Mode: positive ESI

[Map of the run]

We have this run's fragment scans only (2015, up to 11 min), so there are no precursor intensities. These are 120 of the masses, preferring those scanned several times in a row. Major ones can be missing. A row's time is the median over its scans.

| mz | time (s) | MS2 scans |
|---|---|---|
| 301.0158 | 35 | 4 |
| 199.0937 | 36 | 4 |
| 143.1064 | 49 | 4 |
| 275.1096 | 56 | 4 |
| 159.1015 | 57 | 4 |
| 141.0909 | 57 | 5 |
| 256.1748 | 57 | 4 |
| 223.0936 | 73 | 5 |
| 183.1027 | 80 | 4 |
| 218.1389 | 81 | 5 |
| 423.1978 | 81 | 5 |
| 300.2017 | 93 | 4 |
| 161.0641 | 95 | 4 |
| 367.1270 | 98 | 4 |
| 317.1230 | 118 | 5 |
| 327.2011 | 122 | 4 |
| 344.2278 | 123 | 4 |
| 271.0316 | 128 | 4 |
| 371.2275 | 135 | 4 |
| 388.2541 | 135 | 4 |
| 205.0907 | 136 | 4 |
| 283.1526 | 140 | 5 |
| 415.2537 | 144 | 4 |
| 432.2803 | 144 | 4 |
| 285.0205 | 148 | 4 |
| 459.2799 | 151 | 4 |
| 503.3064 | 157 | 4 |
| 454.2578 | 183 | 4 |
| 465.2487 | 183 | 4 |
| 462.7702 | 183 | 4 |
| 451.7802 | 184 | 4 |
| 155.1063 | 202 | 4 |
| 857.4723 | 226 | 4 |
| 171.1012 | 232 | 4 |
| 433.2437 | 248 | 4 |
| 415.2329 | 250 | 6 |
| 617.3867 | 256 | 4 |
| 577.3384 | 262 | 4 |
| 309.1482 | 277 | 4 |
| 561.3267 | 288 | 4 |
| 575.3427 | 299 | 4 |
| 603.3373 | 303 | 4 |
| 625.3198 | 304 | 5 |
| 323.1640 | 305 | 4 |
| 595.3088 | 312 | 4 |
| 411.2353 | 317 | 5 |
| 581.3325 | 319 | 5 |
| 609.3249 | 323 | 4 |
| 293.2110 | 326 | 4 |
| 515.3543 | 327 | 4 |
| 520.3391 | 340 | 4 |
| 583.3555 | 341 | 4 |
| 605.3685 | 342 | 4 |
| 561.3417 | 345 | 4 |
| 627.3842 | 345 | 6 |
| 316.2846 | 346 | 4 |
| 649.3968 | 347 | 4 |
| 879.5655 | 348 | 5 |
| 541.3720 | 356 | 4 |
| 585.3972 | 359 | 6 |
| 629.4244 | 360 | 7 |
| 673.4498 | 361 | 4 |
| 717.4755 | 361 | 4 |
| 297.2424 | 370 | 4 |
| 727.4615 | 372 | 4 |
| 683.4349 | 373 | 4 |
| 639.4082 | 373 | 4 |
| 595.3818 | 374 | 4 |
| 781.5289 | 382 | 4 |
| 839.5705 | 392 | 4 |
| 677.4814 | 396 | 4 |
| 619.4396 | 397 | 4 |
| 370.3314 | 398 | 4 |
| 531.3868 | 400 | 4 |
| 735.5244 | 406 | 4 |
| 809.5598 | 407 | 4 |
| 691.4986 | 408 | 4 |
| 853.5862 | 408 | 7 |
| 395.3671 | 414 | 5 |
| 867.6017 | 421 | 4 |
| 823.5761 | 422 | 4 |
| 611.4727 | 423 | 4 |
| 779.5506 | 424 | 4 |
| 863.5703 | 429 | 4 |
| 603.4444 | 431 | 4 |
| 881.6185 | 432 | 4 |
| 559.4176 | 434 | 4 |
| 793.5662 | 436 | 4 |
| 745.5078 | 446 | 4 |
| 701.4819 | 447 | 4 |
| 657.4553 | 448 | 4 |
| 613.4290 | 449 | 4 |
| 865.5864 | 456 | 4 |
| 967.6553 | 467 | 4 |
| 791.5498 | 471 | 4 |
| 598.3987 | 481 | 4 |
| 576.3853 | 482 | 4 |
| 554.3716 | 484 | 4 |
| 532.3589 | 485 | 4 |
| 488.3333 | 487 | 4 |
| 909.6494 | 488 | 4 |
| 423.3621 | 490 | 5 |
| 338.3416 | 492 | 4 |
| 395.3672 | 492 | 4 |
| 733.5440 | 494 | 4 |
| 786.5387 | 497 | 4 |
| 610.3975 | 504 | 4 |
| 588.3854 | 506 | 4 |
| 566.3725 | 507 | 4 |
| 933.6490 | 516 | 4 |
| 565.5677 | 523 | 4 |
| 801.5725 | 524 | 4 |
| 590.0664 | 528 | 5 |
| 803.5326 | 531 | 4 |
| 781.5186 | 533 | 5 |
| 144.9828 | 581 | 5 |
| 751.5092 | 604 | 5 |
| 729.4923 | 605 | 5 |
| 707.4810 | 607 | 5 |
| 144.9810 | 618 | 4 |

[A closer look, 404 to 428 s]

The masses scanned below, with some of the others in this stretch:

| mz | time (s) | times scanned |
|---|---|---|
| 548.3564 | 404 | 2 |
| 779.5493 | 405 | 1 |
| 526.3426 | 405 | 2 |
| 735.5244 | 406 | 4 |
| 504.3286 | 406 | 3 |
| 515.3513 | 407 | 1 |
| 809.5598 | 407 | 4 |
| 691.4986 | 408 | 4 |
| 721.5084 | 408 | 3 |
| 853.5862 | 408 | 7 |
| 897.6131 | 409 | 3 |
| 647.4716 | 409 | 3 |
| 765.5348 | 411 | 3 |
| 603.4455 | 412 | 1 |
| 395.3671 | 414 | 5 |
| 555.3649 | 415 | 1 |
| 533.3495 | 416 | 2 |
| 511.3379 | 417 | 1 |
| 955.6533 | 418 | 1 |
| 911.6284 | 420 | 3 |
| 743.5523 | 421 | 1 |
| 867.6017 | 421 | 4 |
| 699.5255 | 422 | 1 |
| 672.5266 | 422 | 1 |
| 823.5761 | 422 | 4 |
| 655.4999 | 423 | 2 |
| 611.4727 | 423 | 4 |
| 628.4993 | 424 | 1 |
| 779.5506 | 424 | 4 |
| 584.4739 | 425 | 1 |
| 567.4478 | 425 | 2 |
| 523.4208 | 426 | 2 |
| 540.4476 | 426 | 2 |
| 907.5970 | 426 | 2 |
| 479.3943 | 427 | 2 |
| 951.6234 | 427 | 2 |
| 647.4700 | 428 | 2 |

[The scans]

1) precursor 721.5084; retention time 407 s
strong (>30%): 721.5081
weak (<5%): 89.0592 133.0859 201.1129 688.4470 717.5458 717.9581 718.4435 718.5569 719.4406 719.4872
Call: Best ion formula, uncertain: C36H74NaO12+. Another ion of the same compound would help confirm this.

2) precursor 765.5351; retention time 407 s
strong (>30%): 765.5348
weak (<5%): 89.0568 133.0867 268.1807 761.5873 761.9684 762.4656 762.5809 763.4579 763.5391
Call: Best ion formula, uncertain: C38H78NaO13+. Another ion of the same compound would help confirm this.

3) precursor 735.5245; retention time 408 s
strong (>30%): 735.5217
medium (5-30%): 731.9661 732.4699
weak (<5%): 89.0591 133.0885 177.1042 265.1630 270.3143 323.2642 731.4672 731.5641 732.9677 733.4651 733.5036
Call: Best ion formula, uncertain: C37H76NaO12+. Another ion of the same compound would help confirm this.

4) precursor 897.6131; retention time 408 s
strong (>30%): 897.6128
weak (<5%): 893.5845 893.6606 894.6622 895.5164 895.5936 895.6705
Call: Best ion formula, uncertain: C44H90NaO16+. Another ion of the same compound would help confirm this.

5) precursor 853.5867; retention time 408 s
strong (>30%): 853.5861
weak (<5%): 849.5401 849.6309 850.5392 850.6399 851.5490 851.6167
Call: Best ion formula, uncertain: C42H86NaO15+. Another ion of the same compound would help confirm this.

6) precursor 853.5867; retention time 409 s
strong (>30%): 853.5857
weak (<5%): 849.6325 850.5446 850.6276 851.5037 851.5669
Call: Best ion formula, uncertain: C42H86NaO15+. Another ion of the same compound would help confirm this.

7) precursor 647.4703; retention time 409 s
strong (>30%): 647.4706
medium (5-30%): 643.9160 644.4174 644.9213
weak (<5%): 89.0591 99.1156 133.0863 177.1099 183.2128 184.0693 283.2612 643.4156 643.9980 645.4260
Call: Small ions: 133.0863 C6H13O3+, 89.0591 C4H9O2+.

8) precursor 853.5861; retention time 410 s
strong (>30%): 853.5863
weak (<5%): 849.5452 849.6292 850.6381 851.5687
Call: Best ion formula, uncertain: C42H86NaO15+. Another ion of the same compound would help confirm this.

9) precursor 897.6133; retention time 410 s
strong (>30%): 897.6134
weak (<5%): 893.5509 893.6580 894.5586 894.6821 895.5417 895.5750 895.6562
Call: Best ion formula, uncertain: C44H90NaO16+. Another ion of the same compound would help confirm this.

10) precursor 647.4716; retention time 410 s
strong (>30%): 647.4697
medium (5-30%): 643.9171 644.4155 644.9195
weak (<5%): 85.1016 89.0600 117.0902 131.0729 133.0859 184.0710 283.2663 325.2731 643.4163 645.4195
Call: Small ions: 133.0859 C6H13O3+, 89.0600 C4H9O2+, 85.1016 C6H13+.

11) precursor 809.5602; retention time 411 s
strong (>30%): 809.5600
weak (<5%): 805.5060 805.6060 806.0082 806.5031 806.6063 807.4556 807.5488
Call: Best ion formula, uncertain: C43H83KN2O7P+. Another ion of the same compound would help confirm this.

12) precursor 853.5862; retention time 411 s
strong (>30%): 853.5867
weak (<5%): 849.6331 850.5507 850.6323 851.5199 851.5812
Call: Best ion formula, uncertain: C42H86NaO15+. Another ion of the same compound would help confirm this.

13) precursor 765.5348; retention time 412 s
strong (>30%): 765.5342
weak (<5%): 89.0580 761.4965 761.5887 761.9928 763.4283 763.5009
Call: Best ion formula, uncertain: C38H78NaO13+. Another ion of the same compound would help confirm this.

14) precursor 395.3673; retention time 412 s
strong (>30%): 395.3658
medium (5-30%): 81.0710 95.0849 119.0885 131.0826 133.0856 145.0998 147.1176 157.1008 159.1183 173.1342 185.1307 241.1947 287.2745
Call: The ion is C29H47+. A better scan would help confirm this.

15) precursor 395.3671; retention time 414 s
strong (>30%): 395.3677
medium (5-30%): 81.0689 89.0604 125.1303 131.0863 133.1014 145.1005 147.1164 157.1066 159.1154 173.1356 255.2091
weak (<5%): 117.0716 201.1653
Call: Best ion formula, uncertain: C29H47+. A better scan would help confirm this.

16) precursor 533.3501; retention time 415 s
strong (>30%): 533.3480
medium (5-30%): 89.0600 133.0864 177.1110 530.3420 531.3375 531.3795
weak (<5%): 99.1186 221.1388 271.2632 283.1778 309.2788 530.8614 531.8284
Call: Small ions: 133.0864 C6H13O3+, 89.0600 C4H9O2+.

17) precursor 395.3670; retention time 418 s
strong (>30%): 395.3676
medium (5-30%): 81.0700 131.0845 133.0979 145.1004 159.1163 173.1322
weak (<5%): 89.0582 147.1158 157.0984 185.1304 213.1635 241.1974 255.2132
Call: Best ion formula, uncertain: C29H47+. A better scan would help confirm this.
Possible structures (probability):
22% Ikshusterol, CCC(CCC(C)C1CCC2C3C(O)C=C4CC(O)CCC4(C)C3CCC12C)C(C)C as [M+H-2H2O]+
6% CCC(C=CC(C)C1CCC2C3C=CC45CC4CCC5(C)C3CCC12C)C(C)C as [M+H]+
4% CCC(CCC(C)C1CCC2C3C=CC4=CC=CCC4(C)C3CCC12C)C(C)C as [M+H]+
68% something else
Assigned peaks:
395.3676 = precursor
213.1635 = C16H21+
173.1322 = C13H17+
159.1163 = C12H15+
147.1158 = C11H15+
145.1004 = C11H13+
131.0845 = C10H11+
81.0700 = C6H9+

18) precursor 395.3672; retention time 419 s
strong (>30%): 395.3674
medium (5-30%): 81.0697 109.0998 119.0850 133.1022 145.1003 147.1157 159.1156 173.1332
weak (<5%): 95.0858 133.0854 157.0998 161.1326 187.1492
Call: Best ion formula, uncertain: C29H47+. A better scan would help confirm this.

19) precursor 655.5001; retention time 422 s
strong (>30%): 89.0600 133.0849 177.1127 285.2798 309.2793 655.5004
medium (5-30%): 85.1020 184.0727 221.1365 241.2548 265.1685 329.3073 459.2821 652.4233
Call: Ion C34H71O11+, likely [M+H]+ of C34H70O11; structure open. A better scan would help confirm this.
Possible structures for C34H70O11 [M+H]+ (probability):
28% CCCCCCCCCCCCCCOCCOCCOCCOCCOCCOCCOCCOCCOCCOCCO
72% something else
Assigned peaks:
655.5004 = precursor
309.2793 = C20H37O2+
177.1127 = C8H17O4+
133.0849 = C6H13O3+
89.0600 = C4H9O2+
85.1020 = C6H13+

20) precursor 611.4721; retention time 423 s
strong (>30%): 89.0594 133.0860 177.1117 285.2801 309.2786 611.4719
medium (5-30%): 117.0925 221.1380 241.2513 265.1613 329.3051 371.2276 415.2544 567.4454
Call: Tentatively CCCCCCCCCCCCCCOCCOCCOCCOCCOCCOCCOCCOCCOCCO or a related isomer (C32H66O10, [M+H]+). Class: Organooxygen compounds.
Assigned peaks:
611.4719 = precursor
567.4454 = C30H63O9+
415.2544 = C18H39O10+
371.2276 = C16H35O9+
329.3051 = C20H41O3+
309.2786 = C20H37O2+
241.2513 = C16H33O+
221.1380 = C10H21O5+
177.1117 = C8H17O4+
133.0860 = C6H13O3+
89.0594 = C4H9O2+

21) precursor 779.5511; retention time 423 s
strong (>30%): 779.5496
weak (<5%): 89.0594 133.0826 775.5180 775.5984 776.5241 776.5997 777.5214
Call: Best ion formula, uncertain: C39H80NaO13+. Another ion of the same compound would help confirm this.

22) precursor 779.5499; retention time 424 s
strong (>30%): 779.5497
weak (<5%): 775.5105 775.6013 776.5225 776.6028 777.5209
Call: Best ion formula, uncertain: C39H80NaO13+. Another ion of the same compound would help confirm this.

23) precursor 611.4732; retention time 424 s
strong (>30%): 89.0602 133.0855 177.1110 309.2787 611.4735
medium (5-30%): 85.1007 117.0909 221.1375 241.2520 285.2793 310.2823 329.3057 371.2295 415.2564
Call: Tentatively CCCCCCCCCCCCCCOCCOCCOCCOCCOCCOCCOCCOCCOCCO or a related isomer (C32H66O10, [M+H]+). Class: Organooxygen compounds.
Assigned peaks:
611.4735 = precursor
329.3057 = C20H41O3+
309.2787 = C20H37O2+
285.2793 = C18H37O2+
241.2520 = C16H33O+
221.1375 = C10H21O5+
177.1110 = C8H17O4+
133.0855 = C6H13O3+
117.0909 = C6H13O2+
89.0602 = C4H9O2+
85.1007 = C6H13+

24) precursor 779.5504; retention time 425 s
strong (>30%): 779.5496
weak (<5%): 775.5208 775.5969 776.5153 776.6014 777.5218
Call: Best ion formula, uncertain: C39H80NaO13+. Another ion of the same compound would help confirm this.

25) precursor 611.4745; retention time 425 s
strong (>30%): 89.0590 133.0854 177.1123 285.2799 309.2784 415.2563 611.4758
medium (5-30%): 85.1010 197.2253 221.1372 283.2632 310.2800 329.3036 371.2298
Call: Small ions: 89.0590 C4H9O2+, 85.1010 C6H13+.

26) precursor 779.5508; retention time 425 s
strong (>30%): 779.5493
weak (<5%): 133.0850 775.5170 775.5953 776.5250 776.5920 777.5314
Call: Best ion formula, uncertain: C39H80NaO13+. Another ion of the same compound would help confirm this.

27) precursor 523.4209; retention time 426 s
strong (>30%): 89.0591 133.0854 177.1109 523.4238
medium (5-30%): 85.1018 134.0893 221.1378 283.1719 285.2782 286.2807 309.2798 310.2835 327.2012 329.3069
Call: Small ions: 89.0591 C4H9O2+.

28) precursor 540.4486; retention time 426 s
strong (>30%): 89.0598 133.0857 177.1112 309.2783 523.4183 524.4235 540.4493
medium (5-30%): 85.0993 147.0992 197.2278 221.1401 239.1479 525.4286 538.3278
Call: Small ions: 133.0857 C6H13O3+, 89.0598 C4H9O2+.

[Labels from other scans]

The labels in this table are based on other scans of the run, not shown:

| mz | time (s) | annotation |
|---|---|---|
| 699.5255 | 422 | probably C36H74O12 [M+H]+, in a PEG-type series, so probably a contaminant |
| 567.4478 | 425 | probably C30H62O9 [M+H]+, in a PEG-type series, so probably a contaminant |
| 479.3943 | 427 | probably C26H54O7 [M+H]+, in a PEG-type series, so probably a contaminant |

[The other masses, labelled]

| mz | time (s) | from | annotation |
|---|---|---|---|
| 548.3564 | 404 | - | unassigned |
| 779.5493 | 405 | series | probably an ethoxylated polymer, one of a series 44.026 Da apart in neutral mass |
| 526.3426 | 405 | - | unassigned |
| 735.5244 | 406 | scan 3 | tentatively C37H76NaO12+, in a PEG-type series, so probably a contaminant |
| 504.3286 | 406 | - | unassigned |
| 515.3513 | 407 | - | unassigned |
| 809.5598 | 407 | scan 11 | tentatively C43H83KN2O7P+ |
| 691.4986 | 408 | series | probably an ethoxylated polymer, one of a series 44.026 Da apart in neutral mass |
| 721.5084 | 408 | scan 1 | tentatively C36H74NaO12+, in a PEG-type series, so probably a contaminant |
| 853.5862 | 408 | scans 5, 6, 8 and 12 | tentatively C42H86NaO15+, in a PEG-type series, so probably a contaminant |
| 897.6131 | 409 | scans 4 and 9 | tentatively C44H90NaO16+, in a PEG-type series, so probably a contaminant |
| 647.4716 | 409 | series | probably an ethoxylated polymer, one of a series 44.026 Da apart in neutral mass |
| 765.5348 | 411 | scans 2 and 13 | tentatively C38H78NaO13+, in a PEG-type series, so probably a contaminant |
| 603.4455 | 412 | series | probably an ethoxylated polymer, one of a series 44.026 Da apart in neutral mass |
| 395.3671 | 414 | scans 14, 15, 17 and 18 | probably C29H47+ |
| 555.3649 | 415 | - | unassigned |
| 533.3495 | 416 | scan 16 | unassigned |
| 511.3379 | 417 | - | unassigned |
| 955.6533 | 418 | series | probably an ethoxylated polymer, one of a series 44.026 Da apart in neutral mass |
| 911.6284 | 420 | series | probably an ethoxylated polymer, one of a series 44.026 Da apart in neutral mass |
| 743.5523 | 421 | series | probably an ethoxylated polymer, one of a series 44.026 Da apart in neutral mass |
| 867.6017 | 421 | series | probably an ethoxylated polymer, one of a series 44.026 Da apart in neutral mass |
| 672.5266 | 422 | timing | probably [M+NH4]+ of the molecule that gives 655.4999 (C34H70O11), in a PEG-type series, so probably a contaminant |
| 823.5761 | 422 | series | probably an ethoxylated polymer, one of a series 44.026 Da apart in neutral mass |
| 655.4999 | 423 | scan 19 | probably C34H70O11 [M+H]+, in a PEG-type series, so probably a contaminant |
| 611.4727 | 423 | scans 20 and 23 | tentatively CCCCCCCCCCCCCCOCCOCCOCCOCCOCCOCCOCCOCCOCCO or an isomer, C32H66O10 [M+H]+, usually a lab contaminant |
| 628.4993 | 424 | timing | probably [M+NH4]+ of the molecule that gives 611.4727 (tentatively CCCCCCCCCCCCCCOCCOCCOCCOCCOCCOCCOCCOCCOCCO or an isomer), usually a lab contaminant |
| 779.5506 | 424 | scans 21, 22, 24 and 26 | tentatively C39H80NaO13+, in a PEG-type series, so probably a contaminant |
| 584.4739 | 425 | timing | probably [M+NH4]+ of the molecule that gives 567.4478 (C30H62O9), in a PEG-type series, so probably a contaminant |
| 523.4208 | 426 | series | probably an ethoxylated polymer, one of a series 44.026 Da apart in neutral mass |
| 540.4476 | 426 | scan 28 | unassigned |
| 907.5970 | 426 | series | probably an ethoxylated polymer, one of a series 44.026 Da apart in neutral mass |
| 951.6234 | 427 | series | probably an ethoxylated polymer, one of a series 44.026 Da apart in neutral mass |
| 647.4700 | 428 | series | probably an ethoxylated polymer, one of a series 44.026 Da apart in neutral mass |

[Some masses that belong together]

- At 423 s, 2 masses probably come from one molecule, C34H70O11, in a PEG-type series, so probably a contaminant: 655.4999 [M+H]+ and 672.5266 [M+NH4]+.
- At 423 s, 2 masses probably come from one molecule, tentatively CCCCCCCCCCCCCCOCCOCCOCCOCCOCCOCCOCCOCCOCCO or an isomer (C32H66O10), usually a lab contaminant: 611.4727 [M+H]+ and 628.4993 [M+NH4]+.
- At 425 s, 2 masses probably come from one molecule, C30H62O9, in a PEG-type series, so probably a contaminant: 567.4478 [M+H]+ and 584.4739 [M+NH4]+.